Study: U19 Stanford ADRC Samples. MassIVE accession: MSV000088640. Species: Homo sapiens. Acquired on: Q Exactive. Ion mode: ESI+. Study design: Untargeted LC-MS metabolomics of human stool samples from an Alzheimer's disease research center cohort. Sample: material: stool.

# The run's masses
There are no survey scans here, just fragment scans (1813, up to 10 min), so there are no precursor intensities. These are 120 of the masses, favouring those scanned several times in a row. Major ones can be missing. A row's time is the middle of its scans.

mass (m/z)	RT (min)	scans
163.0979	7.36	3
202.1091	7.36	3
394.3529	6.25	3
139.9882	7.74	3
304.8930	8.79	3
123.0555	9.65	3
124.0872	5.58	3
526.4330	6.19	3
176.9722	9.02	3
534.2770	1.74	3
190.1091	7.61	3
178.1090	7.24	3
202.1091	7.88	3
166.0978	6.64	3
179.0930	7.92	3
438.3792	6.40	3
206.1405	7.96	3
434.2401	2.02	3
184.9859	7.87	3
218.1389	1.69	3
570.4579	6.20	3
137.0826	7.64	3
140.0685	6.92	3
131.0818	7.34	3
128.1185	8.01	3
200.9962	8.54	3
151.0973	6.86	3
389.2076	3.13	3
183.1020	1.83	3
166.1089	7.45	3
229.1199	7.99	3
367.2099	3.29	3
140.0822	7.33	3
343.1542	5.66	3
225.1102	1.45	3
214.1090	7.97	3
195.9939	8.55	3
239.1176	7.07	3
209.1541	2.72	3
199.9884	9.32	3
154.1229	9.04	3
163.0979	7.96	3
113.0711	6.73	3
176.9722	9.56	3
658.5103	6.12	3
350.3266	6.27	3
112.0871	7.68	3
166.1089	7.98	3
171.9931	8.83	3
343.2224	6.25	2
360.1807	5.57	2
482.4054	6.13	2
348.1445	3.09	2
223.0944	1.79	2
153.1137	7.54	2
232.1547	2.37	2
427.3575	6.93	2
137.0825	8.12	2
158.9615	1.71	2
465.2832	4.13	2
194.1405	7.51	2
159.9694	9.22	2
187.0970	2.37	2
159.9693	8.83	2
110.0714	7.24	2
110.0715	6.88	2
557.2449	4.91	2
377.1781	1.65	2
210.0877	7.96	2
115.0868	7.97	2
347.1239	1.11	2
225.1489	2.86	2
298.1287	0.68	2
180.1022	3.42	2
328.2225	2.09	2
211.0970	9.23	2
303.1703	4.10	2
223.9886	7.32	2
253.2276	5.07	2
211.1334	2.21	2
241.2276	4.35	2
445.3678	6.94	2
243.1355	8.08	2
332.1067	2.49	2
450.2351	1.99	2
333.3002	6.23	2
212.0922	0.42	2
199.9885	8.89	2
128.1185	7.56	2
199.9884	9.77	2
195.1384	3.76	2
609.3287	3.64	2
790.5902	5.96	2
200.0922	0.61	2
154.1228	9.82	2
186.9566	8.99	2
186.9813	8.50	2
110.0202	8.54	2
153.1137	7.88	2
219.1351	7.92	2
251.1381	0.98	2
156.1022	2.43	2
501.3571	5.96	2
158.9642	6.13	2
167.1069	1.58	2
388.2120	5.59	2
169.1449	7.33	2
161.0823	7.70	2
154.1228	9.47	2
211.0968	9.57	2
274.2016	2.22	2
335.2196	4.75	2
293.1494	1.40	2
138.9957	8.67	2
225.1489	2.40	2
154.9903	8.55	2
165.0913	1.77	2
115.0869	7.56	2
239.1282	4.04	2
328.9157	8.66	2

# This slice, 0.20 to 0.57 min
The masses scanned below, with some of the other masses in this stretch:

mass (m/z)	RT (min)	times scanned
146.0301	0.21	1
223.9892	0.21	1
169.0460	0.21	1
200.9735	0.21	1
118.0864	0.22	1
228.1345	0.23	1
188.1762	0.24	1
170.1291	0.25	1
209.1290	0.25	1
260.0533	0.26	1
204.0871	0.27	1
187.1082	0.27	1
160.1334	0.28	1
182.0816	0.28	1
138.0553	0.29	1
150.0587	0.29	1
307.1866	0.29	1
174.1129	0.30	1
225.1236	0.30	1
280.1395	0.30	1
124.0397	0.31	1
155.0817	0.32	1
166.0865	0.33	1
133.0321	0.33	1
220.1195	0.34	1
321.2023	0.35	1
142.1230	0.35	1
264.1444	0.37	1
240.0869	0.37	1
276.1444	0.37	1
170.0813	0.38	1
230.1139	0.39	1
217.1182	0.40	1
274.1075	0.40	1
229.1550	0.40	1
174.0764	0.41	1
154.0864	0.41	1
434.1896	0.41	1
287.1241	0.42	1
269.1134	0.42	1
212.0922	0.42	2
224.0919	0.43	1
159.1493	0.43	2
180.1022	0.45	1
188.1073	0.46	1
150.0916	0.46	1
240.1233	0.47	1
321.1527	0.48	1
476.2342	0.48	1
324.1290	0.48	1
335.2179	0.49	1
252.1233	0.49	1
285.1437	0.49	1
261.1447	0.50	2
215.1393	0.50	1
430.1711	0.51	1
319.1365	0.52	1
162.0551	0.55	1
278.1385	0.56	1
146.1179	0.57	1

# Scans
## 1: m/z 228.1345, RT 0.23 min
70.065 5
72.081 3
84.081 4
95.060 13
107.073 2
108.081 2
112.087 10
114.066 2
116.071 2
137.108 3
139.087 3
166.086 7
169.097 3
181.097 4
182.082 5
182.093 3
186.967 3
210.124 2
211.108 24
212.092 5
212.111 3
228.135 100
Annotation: Composition C10H18N3O3+; not identified further.
Annotated peaks: m/z 70.065 C4H8N+ (C6H10N2O3 lost) | m/z 72.081 C4H10N+ (C6H8N2O3 lost) | m/z 84.081 C5H10N+ (C5H8N2O3 lost) | m/z 95.060 C5H7N2+ (C5H11NO3 lost) | m/z 108.081 C7H10N+ (C3H8N2O3 lost) | m/z 112.087 C5H10N3+ (C5H8O3 lost) | m/z 114.066 C4H8N3O+ (C6H10O2 lost) | m/z 116.071 C5H10NO2+ (C5H8N2O lost) | m/z 137.108 C8H13N2+ (C2H5NO3 lost) | m/z 139.087 C7H11N2O+ (C3H7NO2 lost) | m/z 166.086 C9H12NO2+ (CH6N2O lost) | m/z 169.097 C8H13N2O2+ (C2H5NO lost) | m/z 181.097 C9H13N2O2+ (CH5NO lost) | m/z 182.082 C9H12NO3+ (CH6N2 lost) | m/z 182.093 C8H12N3O2+ (C2H6O lost) | m/z 210.124 C10H16N3O2+ (H2O lost) | m/z 211.108 C10H15N2O3+ (NH3 lost) | m/z 228.135 C10H18N3O3+ precursor

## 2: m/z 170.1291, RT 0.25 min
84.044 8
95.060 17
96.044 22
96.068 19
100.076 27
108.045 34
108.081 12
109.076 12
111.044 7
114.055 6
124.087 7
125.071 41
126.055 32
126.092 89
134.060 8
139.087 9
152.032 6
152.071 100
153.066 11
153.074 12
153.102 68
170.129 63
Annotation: Ion formula probably C8H16N3O+.
Annotated peaks: m/z 84.044 C4H6NO+ (C4H10N2 lost) | m/z 95.060 C5H7N2+ (C3H9NO lost) | m/z 96.044 C5H6NO+ (C3H10N2 lost) | m/z 100.076 C5H10NO+ (C3H6N2 lost) | m/z 108.081 C7H10N+ (CH6N2O lost) | m/z 109.076 C6H9N2+ (C2H7NO lost) | m/z 124.087 C6H10N3+ (C2H6O lost) | m/z 125.071 C6H9N2O+ (C2H7N lost) | m/z 126.092 C7H12NO+ (CH4N2 lost) | m/z 139.087 C7H11N2O+ (CH5N lost) | m/z 153.102 C8H13N2O+ (NH3 lost) | m/z 170.129 C8H16N3O+ precursor

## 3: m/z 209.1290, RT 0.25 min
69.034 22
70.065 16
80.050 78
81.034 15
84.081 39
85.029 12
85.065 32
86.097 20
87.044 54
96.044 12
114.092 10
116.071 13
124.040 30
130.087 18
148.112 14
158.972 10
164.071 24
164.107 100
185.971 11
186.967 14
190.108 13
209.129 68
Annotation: Ion formula probably C11H17N2O2+.
Annotated peaks: m/z 69.034 C4H5O+ (C7H12N2O lost) | m/z 70.065 C4H8N+ (C7H9NO2 lost) | m/z 80.050 C5H6N+ (C6H11NO2 lost) | m/z 81.034 C5H5O+ (C6H12N2O lost) | m/z 84.081 C5H10N+ (C6H7NO2 lost) | m/z 85.029 C4H5O2+ (C7H12N2 lost) | m/z 85.065 C5H9O+ (C6H8N2O lost) | m/z 86.097 C5H12N+ (C6H5NO2 lost) | m/z 87.044 C4H7O2+ (C7H10N2 lost) | m/z 96.044 C5H6NO+ (C6H11NO lost) | m/z 114.092 C6H12NO+ (C5H5NO lost) | m/z 116.071 C5H10NO2+ (C6H7N lost) | m/z 124.040 C6H6NO2+ (C5H11N lost) | m/z 130.087 C6H12NO2+ (C5H5N lost) | m/z 148.112 C10H14N+ (CH3NO2 lost) | m/z 164.071 C9H10NO2+ (C2H7N lost) | m/z 164.107 C10H14NO+ (CH3NO lost) | m/z 209.129 C11H17N2O2+ precursor

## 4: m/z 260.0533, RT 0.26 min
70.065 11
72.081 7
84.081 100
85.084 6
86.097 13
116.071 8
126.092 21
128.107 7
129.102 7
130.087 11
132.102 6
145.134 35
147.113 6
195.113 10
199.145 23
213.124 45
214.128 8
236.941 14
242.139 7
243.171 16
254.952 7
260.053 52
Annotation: Ion formula probably C6H15NO8P+. A better scan would help confirm this.

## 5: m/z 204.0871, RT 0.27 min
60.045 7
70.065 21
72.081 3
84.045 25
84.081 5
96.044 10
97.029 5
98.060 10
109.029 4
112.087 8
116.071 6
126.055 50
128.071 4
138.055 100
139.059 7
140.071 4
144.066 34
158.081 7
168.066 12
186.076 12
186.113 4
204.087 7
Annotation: C8H15NO6, seen as [M+H-H2O]+. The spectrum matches N-acetylglucosamine, CC(O)=NC1C(O)OC(CO)C(O)C1O (MSI level 2). Could also be N-Acetyl-D-Mannosamine (CC(=O)NC(C=O)C(O)C(O)C(O)CO).
Annotated peaks: m/z 60.045 C2H6NO+ (C6H8O4 lost) | m/z 84.045 C4H6NO+ (C4H8O4 lost) | m/z 96.044 C5H6NO+ (C3H8O4 lost) | m/z 97.029 C5H5O2+ (C3H9NO3 lost) | m/z 98.060 C5H8NO+ (C3H6O4 lost) | m/z 109.029 C6H5O2+ | m/z 126.055 C6H8NO2+ (C2H6O3 lost) | m/z 138.055 C7H8NO2+ | m/z 144.066 C6H10NO3+ (C2H4O2 lost) | m/z 168.066 C8H10NO3+ (2 H2O lost) | m/z 186.076 C8H12NO4+ (H2O lost) | m/z 204.087 C8H14NO5+ precursor

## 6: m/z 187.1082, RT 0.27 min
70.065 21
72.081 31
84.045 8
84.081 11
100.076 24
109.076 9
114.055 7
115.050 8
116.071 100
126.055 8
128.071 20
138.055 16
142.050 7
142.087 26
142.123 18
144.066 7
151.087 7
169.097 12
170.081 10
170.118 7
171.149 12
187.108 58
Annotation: Likely formula C8H14N2O3 ([M+H]+, ion C8H15N2O3+). Likely class: Carboxylic acids and derivatives.
Annotated peaks: m/z 70.065 C4H8N+ (C4H7NO3 lost) | m/z 72.081 C4H10N+ (C4H5NO3 lost) | m/z 84.045 C4H6NO+ (C4H9NO2 lost) | m/z 84.081 C5H10N+ (C3H5NO3 lost) | m/z 100.076 C5H10NO+ (C3H5NO2 lost) | m/z 109.076 C6H9N2+ (C2H6O3 lost) | m/z 114.055 C5H8NO2+ (C3H7NO lost) | m/z 115.050 C4H7N2O2+ (C4H8O lost) | m/z 116.071 C5H10NO2+ (C3H5NO lost) | m/z 126.055 C6H8NO2+ (C2H7NO lost) | m/z 128.071 C6H10NO2+ (C2H5NO lost) | m/z 138.055 C7H8NO2+ | m/z 142.050 C6H8NO3+ (C2H7N lost) | m/z 142.087 C7H12NO2+ (CH3NO lost) | m/z 144.066 C6H10NO3+ (C2H5N lost) | m/z 151.087 C8H11N2O+ (2 H2O lost) | m/z 169.097 C8H13N2O2+ (H2O lost) | m/z 170.081 C8H12NO3+ (NH3 lost) | m/z 187.108 C8H15N2O3+ precursor
Chance of each structure for C8H14N2O3 [M+H]+: Alanyl-proline, CC(N)C(=O)N1CCCC1C(=O)O: 47% | 1-[2-(methylamino)acetyl]pyrrolidine-2-carboxylic acid, CNCC(=O)N1CCCC1C(=O)O: 4% | something else: 49%

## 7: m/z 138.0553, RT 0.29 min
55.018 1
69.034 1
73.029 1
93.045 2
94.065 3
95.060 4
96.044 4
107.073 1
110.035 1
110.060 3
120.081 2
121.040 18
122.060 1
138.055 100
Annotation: Ion formula probably C7H8NO2+. May be an in-source fragment.

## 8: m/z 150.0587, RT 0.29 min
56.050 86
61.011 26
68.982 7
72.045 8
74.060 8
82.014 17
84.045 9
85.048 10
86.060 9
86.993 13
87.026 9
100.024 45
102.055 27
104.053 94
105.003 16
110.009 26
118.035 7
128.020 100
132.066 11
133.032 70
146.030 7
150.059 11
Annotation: Methionine, CSCCC(N)C(=O)O; C5H11NO2S, [M+H]+. No standard was run. Likely class: Carboxylic acids and derivatives.
Annotated peaks: m/z 56.050 C3H6N+ (C2H6O2S lost) | m/z 61.011 C2H5S+ (C3H7NO2 lost) | m/z 72.045 C3H6NO+ (C2H6OS lost) | m/z 74.060 C3H8NO+ (C2H4OS lost) | m/z 84.045 C4H6NO+ | m/z 86.060 C4H8NO+ (CH4OS lost) | m/z 87.026 C4H7S+ (CH5NO2 lost) | m/z 102.055 C4H8NO2+ (CH4S lost) | m/z 104.053 C4H10NS+ (CH2O2 lost) | m/z 133.032 C5H9O2S+ (NH3 lost) | m/z 150.059 C5H12NO2S+ precursor
Chance of each structure for C5H11NO2S [M+H]+: Methionine, CSCCC(N)C(=O)O: 92% | something else: 8%

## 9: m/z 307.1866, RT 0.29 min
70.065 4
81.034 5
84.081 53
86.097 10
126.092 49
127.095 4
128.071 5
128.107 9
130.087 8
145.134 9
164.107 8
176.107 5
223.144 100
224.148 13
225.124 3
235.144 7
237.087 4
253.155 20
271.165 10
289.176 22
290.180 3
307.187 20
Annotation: Likely formula C13H26N2O6 ([M+H]+, ion C13H27N2O6+). Likely class: Organooxygen compounds.
Annotated peaks: m/z 81.034 C5H5O+ | m/z 84.081 C5H10N+ | m/z 86.097 C5H12N+ | m/z 126.092 C7H12NO+ (C6H15NO5 lost) | m/z 128.071 C6H10NO2+ (C7H17NO4 lost) | m/z 128.107 C7H14NO+ (C6H13NO5 lost) | m/z 130.087 C6H12NO2+ (C7H15NO4 lost) | m/z 145.134 C7H17N2O+ (C6H10O5 lost) | m/z 164.107 C10H14NO+ | m/z 176.107 C11H14NO+ | m/z 223.144 C12H19N2O2+ | m/z 235.144 C13H19N2O2+ | m/z 253.155 C13H21N2O3+ (3 H2O lost) | m/z 271.165 C13H23N2O4+ (2 H2O lost) | m/z 289.176 C13H25N2O5+ (H2O lost) | m/z 307.187 C13H27N2O6+ precursor
Chance of each structure for C13H26N2O6 [M+H]+: CC(=O)NCCCCCNCC(=O)C(O)C(O)C(O)CO (in silico): 18% | CC(=O)NCCCCCNCC1(O)OC(CO)C(O)C1O (in silico): 3% | something else: 79%

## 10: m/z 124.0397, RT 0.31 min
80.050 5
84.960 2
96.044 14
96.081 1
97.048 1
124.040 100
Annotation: [M+H]+ of C6H5NO2; a weak lead is nicotinic acid, O=C(O)c1cccnc1 or something close to it. Likely class: Pyridines and derivatives.
Annotated peaks: m/z 80.050 C5H6N+ (CO2 lost) | m/z 96.044 C5H6NO+ (CO lost) | m/z 124.040 C6H6NO2+ precursor
Chance of each structure for C6H5NO2 [M+H]+: nicotinic acid, O=C(O)c1cccnc1: 32% | Isonicotinic acid, O=C(O)c1ccncc1: 9% | 1,4-dihydrofuro[3,4-b]pyrrol-6-one, O=C1OCc2cc[nH]c21: 3% | something else: 56%

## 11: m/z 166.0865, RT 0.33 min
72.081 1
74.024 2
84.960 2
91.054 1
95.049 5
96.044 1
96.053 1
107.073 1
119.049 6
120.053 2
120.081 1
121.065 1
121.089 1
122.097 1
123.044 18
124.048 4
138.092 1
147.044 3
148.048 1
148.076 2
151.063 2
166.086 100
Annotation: Likely formula C9H11NO2 ([M+H]+, ion C9H12NO2+).
Annotated peaks: m/z 74.024 C2H4NO2+ (C7H8 lost) | m/z 91.054 C7H7+ (C2H5NO2 lost) | m/z 95.049 C6H7O+ (C3H5NO lost) | m/z 96.044 C5H6NO+ (C4H6O lost) | m/z 119.049 C8H7O+ (CH5NO lost) | m/z 120.081 C8H10N+ (CH2O2 lost) | m/z 123.044 C7H7O2+ (C2H5N lost) | m/z 148.076 C9H10NO+ (H2O lost) | m/z 166.086 C9H12NO2+ precursor

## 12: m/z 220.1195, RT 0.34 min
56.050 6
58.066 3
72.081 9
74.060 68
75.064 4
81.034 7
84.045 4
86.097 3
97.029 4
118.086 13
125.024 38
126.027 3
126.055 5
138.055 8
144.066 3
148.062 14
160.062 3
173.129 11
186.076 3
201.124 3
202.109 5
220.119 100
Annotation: Tentatively Zeatin, CC(=CCNc1nc[nH]c2ncnc1-2)CO (C10H13N5O, [M+H]+).
Annotated peaks: m/z 56.050 C3H6N+ (C7H8N4O lost) | m/z 58.066 C3H8N+ (C7H6N4O lost) | m/z 72.081 C4H10N+ (C6H4N4O lost) | m/z 74.060 C3H8NO+ (C7H6N4 lost) | m/z 81.034 C5H5O+ (C5H9N5 lost) | m/z 84.045 C4H6NO+ (C6H8N4 lost) | m/z 148.062 C6H6N5+ (C4H8O lost) | m/z 160.062 C7H6N5+ (C3H8O lost) | m/z 202.109 C10H12N5+ (H2O lost) | m/z 220.119 C10H14N5O+ precursor
Chance of each structure for C10H13N5O [M+H]+: Zeatin, CC(=CCNc1nc[nH]c2ncnc1-2)CO: 61% | 1-(7H-purin-6-yl)piperidin-4-ol, OC1CCN(c2ncnc3nc[nH]c23)CC1: 4% | something else: 35%

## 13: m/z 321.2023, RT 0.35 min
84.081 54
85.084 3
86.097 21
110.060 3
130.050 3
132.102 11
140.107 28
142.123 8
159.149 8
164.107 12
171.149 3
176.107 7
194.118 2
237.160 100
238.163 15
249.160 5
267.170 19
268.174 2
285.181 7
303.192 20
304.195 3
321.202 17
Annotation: Likely formula C14H28N2O6 ([M+H]+, ion C14H29N2O6+).
Annotated peaks: m/z 84.081 C5H10N+ | m/z 86.097 C5H12N+ | m/z 132.102 C6H14NO2+ (C8H15NO4 lost) | m/z 140.107 C8H14NO+ (C6H15NO5 lost) | m/z 142.123 C8H16NO+ (C6H13NO5 lost) | m/z 159.149 C8H19N2O+ (C6H10O5 lost) | m/z 164.107 C10H14NO+ | m/z 176.107 C11H14NO+ | m/z 237.160 C13H21N2O2+ | m/z 249.160 C14H21N2O2+ | m/z 267.170 C14H23N2O3+ (3 H2O lost) | m/z 285.181 C14H25N2O4+ (2 H2O lost) | m/z 303.192 C14H27N2O5+ (H2O lost) | m/z 321.202 C14H29N2O6+ precursor
Chance of each structure for C14H28N2O6 [M+H]+: CCC(=O)NCCCCCNCC(=O)C(O)C(O)C(O)CO (in silico): 20% | something else: 80%

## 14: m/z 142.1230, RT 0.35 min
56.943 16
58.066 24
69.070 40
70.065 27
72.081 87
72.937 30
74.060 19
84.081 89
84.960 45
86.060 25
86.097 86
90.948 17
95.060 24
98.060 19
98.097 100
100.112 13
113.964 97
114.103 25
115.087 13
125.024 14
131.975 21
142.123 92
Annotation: Likely formula C8H15NO ([M+H]+, ion C8H16NO+).
Annotated peaks: m/z 58.066 C3H8N+ (C5H8O lost) | m/z 69.070 C5H9+ (C3H7NO lost) | m/z 70.065 C4H8N+ (C4H8O lost) | m/z 72.081 C4H10N+ (C4H6O lost) | m/z 74.060 C3H8NO+ (C5H8 lost) | m/z 84.081 C5H10N+ (C3H6O lost) | m/z 86.060 C4H8NO+ (C4H8 lost) | m/z 86.097 C5H12N+ (C3H4O lost) | m/z 98.060 C5H8NO+ (C3H8 lost) | m/z 98.097 C6H12N+ (C2H4O lost) | m/z 100.112 C6H14N+ (C2H2O lost) | m/z 142.123 C8H16NO+ precursor

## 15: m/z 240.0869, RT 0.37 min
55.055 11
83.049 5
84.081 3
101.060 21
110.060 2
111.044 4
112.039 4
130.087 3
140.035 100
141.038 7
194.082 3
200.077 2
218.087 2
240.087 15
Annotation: Likely formula C11H13NO5 ([M+H]+, ion C11H14NO5+). Likely class: Pyridines and derivatives.
Annotated peaks: m/z 55.055 C4H7+ (C7H7NO5 lost) | m/z 83.049 C5H7O+ (C6H7NO4 lost) | m/z 101.060 C5H9O2+ (C6H5NO3 lost) | m/z 140.035 C6H6NO3+ (C5H8O2 lost) | m/z 240.087 C11H14NO5+ precursor

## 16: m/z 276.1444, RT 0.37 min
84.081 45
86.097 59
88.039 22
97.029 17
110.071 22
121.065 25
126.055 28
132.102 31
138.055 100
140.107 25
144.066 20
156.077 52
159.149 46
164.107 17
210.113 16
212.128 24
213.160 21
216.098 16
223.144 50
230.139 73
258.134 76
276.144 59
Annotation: Composition C12H22NO6+; not identified further. Likely class: Carboxylic acids and derivatives.
Annotated peaks: m/z 84.081 C5H10N+ (C7H12O6 lost) | m/z 86.097 C5H12N+ (C7H10O6 lost) | m/z 88.039 C3H6NO2+ (C9H16O4 lost) | m/z 97.029 C5H5O2+ (C7H17NO4 lost) | m/z 121.065 C8H9O+ | m/z 126.055 C6H8NO2+ (C6H14O4 lost) | m/z 132.102 C6H14NO2+ (C6H8O4 lost) | m/z 138.055 C7H8NO2+ | m/z 140.107 C8H14NO+ (C4H8O5 lost) | m/z 144.066 C6H10NO3+ (C6H12O3 lost) | m/z 164.107 C10H14NO+ | m/z 210.113 C11H16NO3+ | m/z 212.128 C11H18NO3+ (CH2O2 + H2O lost) | m/z 230.139 C11H20NO4+ (CH2O2 lost) | m/z 258.134 C12H20NO5+ (H2O lost) | m/z 276.144 C12H22NO6+ precursor
Chance of each structure for C12H23NO7 [M+H-H2O]+: CC(C)CC(NCC(=O)C(O)C(O)C(O)CO)C(=O)O: 14% | something else: 86%

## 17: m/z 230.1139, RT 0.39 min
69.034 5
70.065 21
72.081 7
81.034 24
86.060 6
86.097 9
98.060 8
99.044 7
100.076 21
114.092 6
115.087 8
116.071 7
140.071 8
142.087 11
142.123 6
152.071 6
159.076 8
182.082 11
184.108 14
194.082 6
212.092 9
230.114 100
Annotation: Likely formula C9H15N3O4 ([M+H]+, ion C9H16N3O4+).
Annotated peaks: m/z 69.034 C4H5O+ (C5H11N3O3 lost) | m/z 70.065 C4H8N+ (C5H8N2O4 lost) | m/z 72.081 C4H10N+ (C5H6N2O4 lost) | m/z 81.034 C5H5O+ (C4H11N3O3 lost) | m/z 86.060 C4H8NO+ (C5H8N2O3 lost) | m/z 86.097 C5H12N+ (C4H4N2O4 lost) | m/z 98.060 C5H8NO+ (C4H8N2O3 lost) | m/z 99.044 C5H7O2+ (C4H9N3O2 lost) | m/z 100.076 C5H10NO+ (C4H6N2O3 lost) | m/z 114.092 C6H12NO+ (C3H4N2O3 lost) | m/z 115.087 C5H11N2O+ (C4H5NO3 lost) | m/z 116.071 C5H10NO2+ (C4H6N2O2 lost) | m/z 140.071 C7H10NO2+ (C2H6N2O2 lost) | m/z 142.087 C7H12NO2+ (C2H4N2O2 lost) | m/z 142.123 C8H16NO+ (CN2O3 lost) | m/z 152.071 C8H10NO2+ (CH6N2O2 lost) | m/z 159.076 C6H11N2O3+ (C3H5NO lost) | m/z 184.108 C8H14N3O2+ (CH2O2 lost) | m/z 230.114 C9H16N3O4+ precursor

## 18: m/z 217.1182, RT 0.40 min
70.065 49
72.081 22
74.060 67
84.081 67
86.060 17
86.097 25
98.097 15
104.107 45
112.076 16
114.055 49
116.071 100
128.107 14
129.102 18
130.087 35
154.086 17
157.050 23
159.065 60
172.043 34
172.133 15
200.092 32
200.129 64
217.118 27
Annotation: Likely formula C9H16N2O4 ([M+H]+, ion C9H17N2O4+). Likely class: Carboxylic acids and derivatives.
Annotated peaks: m/z 70.065 C4H8N+ (C5H9NO4 lost) | m/z 72.081 C4H10N+ (C5H7NO4 lost) | m/z 74.060 C3H8NO+ (C6H9NO3 lost) | m/z 84.081 C5H10N+ (C4H7NO4 lost) | m/z 86.060 C4H8NO+ (C5H9NO3 lost) | m/z 86.097 C5H12N+ (C4H5NO4 lost) | m/z 98.097 C6H12N+ (C3H5NO4 lost) | m/z 104.107 C5H14NO+ (C4H3NO3 lost) | m/z 112.076 C6H10NO+ (C3H7NO3 lost) | m/z 114.055 C5H8NO2+ (C4H9NO2 lost) | m/z 116.071 C5H10NO2+ (C4H7NO2 lost) | m/z 128.107 C7H14NO+ (C2H3NO3 lost) | m/z 129.102 C6H13N2O+ (C3H4O3 lost) | m/z 130.087 C6H12NO2+ (C3H5NO2 lost) | m/z 154.086 C8H12NO2+ (CH5NO2 lost) | m/z 157.050 C7H9O4+ (C2H8N2 lost) | m/z 159.065 C7H11O4+ (C2H6N2 lost) | m/z 200.092 C9H14NO4+ (NH3 lost) | m/z 217.118 C9H17N2O4+ precursor
Chance of each structure for C9H16N2O4 [M+H]+: H-thr-pro-oh, CC(O)C(N)C(=O)N1CCCC1C(=O)O: 44% | something else: 56%

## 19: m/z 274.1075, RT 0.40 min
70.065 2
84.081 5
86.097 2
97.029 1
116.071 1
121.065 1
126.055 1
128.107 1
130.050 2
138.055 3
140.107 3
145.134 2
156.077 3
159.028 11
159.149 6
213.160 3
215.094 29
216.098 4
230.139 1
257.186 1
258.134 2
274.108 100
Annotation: Ion formula probably C15H16NO4+. This spectrum alone may not be enough to confirm it.
Annotated peaks: m/z 70.065 C4H8N+ | m/z 84.081 C5H10N+ (C10H6O4 lost) | m/z 116.071 C5H10NO2+ (C10H6O2 lost) | m/z 121.065 C8H9O+ (C7H7NO3 lost) | m/z 130.050 C5H8NO3+ (C10H8O lost) | m/z 138.055 C7H8NO2+ (C8H8O2 lost) | m/z 215.094 C13H13NO2+• | m/z 274.108 C15H16NO4+ precursor

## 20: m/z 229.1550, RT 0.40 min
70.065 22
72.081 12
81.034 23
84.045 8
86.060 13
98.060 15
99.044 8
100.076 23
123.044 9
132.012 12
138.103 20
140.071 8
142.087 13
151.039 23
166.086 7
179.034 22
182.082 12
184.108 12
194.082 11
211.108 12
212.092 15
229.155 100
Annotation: Likely formula C11H20N2O3 ([M+H]+, ion C11H21N2O3+). A better scan would help confirm this.
Annotated peaks: m/z 70.065 C4H8N+ (C7H13NO3 lost) | m/z 72.081 C4H10N+ (C7H11NO3 lost) | m/z 81.034 C5H5O+ (C6H16N2O2 lost) | m/z 84.045 C4H6NO+ (C7H15NO2 lost) | m/z 86.060 C4H8NO+ (C7H13NO2 lost) | m/z 98.060 C5H8NO+ (C6H13NO2 lost) | m/z 99.044 C5H7O2+ (C6H14N2O lost) | m/z 100.076 C5H10NO+ (C6H11NO2 lost) | m/z 123.044 C7H7O2+ | m/z 140.071 C7H10NO2+ (C4H11NO lost) | m/z 142.087 C7H12NO2+ (C4H9NO lost) | m/z 166.086 C9H12NO2+ | m/z 229.155 C11H21N2O3+ precursor

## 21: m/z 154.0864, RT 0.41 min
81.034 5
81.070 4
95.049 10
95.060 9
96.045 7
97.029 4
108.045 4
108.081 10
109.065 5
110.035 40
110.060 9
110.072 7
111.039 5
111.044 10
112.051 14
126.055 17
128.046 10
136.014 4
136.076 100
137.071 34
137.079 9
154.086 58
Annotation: Composition C8H12NO2+; not identified further.
Annotated peaks: m/z 81.034 C5H5O+ (C3H7NO lost) | m/z 81.070 C6H9+ (C2H3NO2 lost) | m/z 95.049 C6H7O+ (C2H5NO lost) | m/z 96.045 C5H6NO+ (C3H6O lost) | m/z 97.029 C5H5O2+ (C3H7N lost) | m/z 108.045 C6H6NO+ (C2H6O lost) | m/z 108.081 C7H10N+ (CH2O2 lost) | m/z 109.065 C7H9O+ (CH3NO lost) | m/z 110.060 C6H8NO+ (C2H4O lost) | m/z 111.044 C6H7O2+ (C2H5N lost) | m/z 126.055 C6H8NO2+ (C2H4 lost) | m/z 136.076 C8H10NO+ (H2O lost) | m/z 154.086 C8H12NO2+ precursor
Chance of each structure for C8H11NO2 [M+H]+: 4-Deoxypyridoxine, Cc1ncc(CO)c(C)c1O: 24% | something else: 76%

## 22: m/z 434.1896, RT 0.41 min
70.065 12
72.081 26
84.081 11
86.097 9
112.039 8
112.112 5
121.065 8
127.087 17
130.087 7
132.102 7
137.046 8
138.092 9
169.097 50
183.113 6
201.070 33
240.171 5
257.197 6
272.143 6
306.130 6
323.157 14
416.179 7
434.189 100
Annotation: Likely formula C17H31N5O4S2 ([M+H]+, ion C17H32N5O4S2+). Likely class: Carboxylic acids and derivatives.
Annotated peaks: m/z 70.065 C4H8N+ | m/z 72.081 C4H10N+ | m/z 84.081 C5H10N+ | m/z 86.097 C5H12N+ | m/z 112.039 C5H6NO2+ | m/z 112.112 C7H14N+ | m/z 121.065 C8H9O+ | m/z 127.087 C6H11N2O+ | m/z 130.087 C6H12NO2+ | m/z 132.102 C6H14NO2+ | m/z 138.092 C8H12NO+ | m/z 169.097 C8H13N2O2+ | m/z 183.113 C9H15N2O2+ | m/z 240.171 C12H22N3O2+ (C5H10N2O2S2 lost) | m/z 257.197 C12H25N4O2+ (C5H7NO2S2 lost) | m/z 272.143 C12H22N3O2S+ (C5H10N2O2S lost) | m/z 306.130 C12H24N3O2S2+ (C5H8N2O2 lost) | m/z 323.157 C12H27N4O2S2+ (C5H5NO2 lost) | m/z 416.179 C17H30N5O3S2+ (H2O lost) | m/z 434.189 C17H32N5O4S2+ precursor

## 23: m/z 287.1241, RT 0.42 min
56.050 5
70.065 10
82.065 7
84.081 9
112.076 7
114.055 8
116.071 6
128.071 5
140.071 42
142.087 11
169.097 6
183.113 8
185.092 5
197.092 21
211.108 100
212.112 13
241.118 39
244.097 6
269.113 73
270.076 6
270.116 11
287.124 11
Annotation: Likely formula C12H18N2O6 ([M+H]+, ion C12H19N2O6+).
Annotated peaks: m/z 56.050 C3H6N+ | m/z 70.065 C4H8N+ | m/z 82.065 C5H8N+ | m/z 84.081 C5H10N+ | m/z 112.076 C6H10NO+ (C6H9NO5 lost) | m/z 114.055 C5H8NO2+ (C7H11NO4 lost) | m/z 116.071 C5H10NO2+ (C7H9NO4 lost) | m/z 128.071 C6H10NO2+ (C6H9NO4 lost) | m/z 140.071 C7H10NO2+ (C5H9NO4 lost) | m/z 142.087 C7H12NO2+ (C5H7NO4 lost) | m/z 169.097 C8H13N2O2+ (C4H6O4 lost) | m/z 183.113 C9H15N2O2+ (C3H4O4 lost) | m/z 185.092 C8H13N2O3+ (C4H6O3 lost) | m/z 197.092 C9H13N2O3+ (C3H6O3 lost) | m/z 211.108 C10H15N2O3+ (C2H4O3 lost) | m/z 241.118 C11H17N2O4+ (CH2O2 lost) | m/z 269.113 C12H17N2O5+ (H2O lost) | m/z 287.124 C12H19N2O6+ precursor

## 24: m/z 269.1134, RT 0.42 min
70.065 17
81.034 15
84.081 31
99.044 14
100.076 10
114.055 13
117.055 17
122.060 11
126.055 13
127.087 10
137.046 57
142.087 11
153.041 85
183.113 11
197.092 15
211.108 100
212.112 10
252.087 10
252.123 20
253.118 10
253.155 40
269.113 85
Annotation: [M+H]+ of C12H16N2O5; a weak lead is Ser-Tyr, NC(CO)C(=O)NC(Cc1ccc(O)cc1)C(=O)O or something close to it.
Annotated peaks: m/z 70.065 C4H8N+ (C8H9NO5 lost) | m/z 81.034 C5H5O+ (C7H12N2O4 lost) | m/z 84.081 C5H10N+ (C7H7NO5 lost) | m/z 99.044 C5H7O2+ (C7H10N2O3 lost) | m/z 100.076 C5H10NO+ (C7H7NO4 lost) | m/z 114.055 C5H8NO2+ (C7H9NO3 lost) | m/z 117.055 C5H9O3+ (C7H8N2O2 lost) | m/z 122.060 C7H8NO+ (C5H9NO4 lost) | m/z 126.055 C6H8NO2+ (C6H9NO3 lost) | m/z 127.087 C6H11N2O+ (C6H6O4 lost) | m/z 142.087 C7H12NO2+ (C5H5NO3 lost) | m/z 183.113 C9H15N2O2+ (C3H2O3 lost) | m/z 197.092 C9H13N2O3+ (C3H4O2 lost) | m/z 211.108 C10H15N2O3+ (C2H2O2 lost) | m/z 252.087 C12H14NO5+ (NH3 lost) | m/z 269.113 C12H17N2O5+ precursor
Chance of each structure for C12H16N2O5 [M+H]+: Ser-Tyr, NC(CO)C(=O)NC(Cc1ccc(O)cc1)C(=O)O: 42% | something else: 58%

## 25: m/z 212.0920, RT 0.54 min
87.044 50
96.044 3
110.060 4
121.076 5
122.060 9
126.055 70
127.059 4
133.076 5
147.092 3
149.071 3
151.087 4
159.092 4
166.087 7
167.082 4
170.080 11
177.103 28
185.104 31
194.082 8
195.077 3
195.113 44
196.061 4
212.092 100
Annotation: Ion formula probably C10H14NO4+.
Annotated peaks: m/z 87.044 C4H7O2+ (C6H7NO2 lost) | m/z 96.044 C5H6NO+ (C5H8O3 lost) | m/z 110.060 C6H8NO+ (C4H6O3 lost) | m/z 122.060 C7H8NO+ (C3H6O3 lost) | m/z 126.055 C6H8NO2+ (C4H6O2 lost) | m/z 166.087 C9H12NO2+ (CH2O2 lost) | m/z 194.082 C10H12NO3+ (H2O lost) | m/z 196.061 C9H10NO4+ (CH4 lost) | m/z 212.092 C10H14NO4+ precursor

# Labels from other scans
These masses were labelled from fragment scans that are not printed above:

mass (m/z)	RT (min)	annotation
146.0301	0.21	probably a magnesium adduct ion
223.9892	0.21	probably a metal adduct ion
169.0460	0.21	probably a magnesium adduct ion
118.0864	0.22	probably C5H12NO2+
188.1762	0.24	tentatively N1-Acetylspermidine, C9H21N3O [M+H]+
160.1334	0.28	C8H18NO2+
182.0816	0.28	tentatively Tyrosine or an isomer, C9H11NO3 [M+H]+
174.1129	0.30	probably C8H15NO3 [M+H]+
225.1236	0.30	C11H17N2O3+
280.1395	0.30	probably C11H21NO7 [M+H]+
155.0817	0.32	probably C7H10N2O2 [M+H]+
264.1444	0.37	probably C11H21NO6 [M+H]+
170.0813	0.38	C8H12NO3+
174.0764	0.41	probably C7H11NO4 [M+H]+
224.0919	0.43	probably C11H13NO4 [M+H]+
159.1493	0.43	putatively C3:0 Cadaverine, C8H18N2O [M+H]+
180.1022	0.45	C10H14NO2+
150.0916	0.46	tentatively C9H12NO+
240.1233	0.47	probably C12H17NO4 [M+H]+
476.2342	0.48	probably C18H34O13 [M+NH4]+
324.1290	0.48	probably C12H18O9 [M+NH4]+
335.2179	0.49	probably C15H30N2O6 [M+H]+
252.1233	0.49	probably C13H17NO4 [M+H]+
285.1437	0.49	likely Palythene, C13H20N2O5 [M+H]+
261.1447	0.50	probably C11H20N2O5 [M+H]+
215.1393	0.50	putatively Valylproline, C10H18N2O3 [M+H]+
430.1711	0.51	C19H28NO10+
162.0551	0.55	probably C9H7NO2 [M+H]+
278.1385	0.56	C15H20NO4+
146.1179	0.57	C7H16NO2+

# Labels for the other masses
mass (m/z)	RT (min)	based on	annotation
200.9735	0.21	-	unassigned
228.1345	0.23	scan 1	C10H18N3O3+
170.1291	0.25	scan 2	tentatively C8H16N3O+
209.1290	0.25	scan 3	tentatively C11H17N2O2+
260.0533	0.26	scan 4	tentatively C6H15NO8P+
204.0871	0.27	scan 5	putatively N-acetylglucosamine or an isomer, C8H15NO6 [M+H-H2O]+
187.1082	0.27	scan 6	probably C8H14N2O3 [M+H]+
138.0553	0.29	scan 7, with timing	probably [M+H-NH3]+ of the molecule that gives 155.0817 (C7H10N2O2)
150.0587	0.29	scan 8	Methionine, C5H11NO2S [M+H]+
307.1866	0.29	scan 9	probably C13H26N2O6 [M+H]+
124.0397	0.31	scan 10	tentatively nicotinic acid or an isomer, C6H5NO2 [M+H]+
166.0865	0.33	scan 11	probably C9H11NO2 [M+H]+
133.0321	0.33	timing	probably [M+H-NH3]+ of the molecule that gives 150.0587 (Methionine)
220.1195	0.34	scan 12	tentatively Zeatin, C10H13N5O [M+H]+
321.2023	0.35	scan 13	probably C14H28N2O6 [M+H]+
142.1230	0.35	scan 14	probably C8H15NO [M+H]+
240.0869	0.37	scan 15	probably C11H13NO5 [M+H]+
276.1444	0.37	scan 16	C12H22NO6+
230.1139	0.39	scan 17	probably C9H15N3O4 [M+H]+
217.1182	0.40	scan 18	probably C9H16N2O4 [M+H]+
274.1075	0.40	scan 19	tentatively C15H16NO4+
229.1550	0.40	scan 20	probably C11H20N2O3 [M+H]+
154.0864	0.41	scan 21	C8H12NO2+
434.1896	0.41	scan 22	probably C17H31N5O4S2 [M+H]+
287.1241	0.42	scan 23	probably C12H18N2O6 [M+H]+
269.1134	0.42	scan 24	tentatively Ser-Tyr or an isomer, C12H16N2O5 [M+H]+
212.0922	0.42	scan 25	tentatively C10H14NO4+
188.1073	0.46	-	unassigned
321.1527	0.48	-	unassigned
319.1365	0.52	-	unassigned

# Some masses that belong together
- At 0.29 min, 2 masses probably come from one molecule, Methionine (C5H11NO2S): 150.0587 [M+H]+ and 133.0321 [M+H-NH3]+.
- At 0.32 min, 2 masses probably come from one molecule, C7H10N2O2: 155.0817 [M+H]+ and 138.0553 [M+H-NH3]+.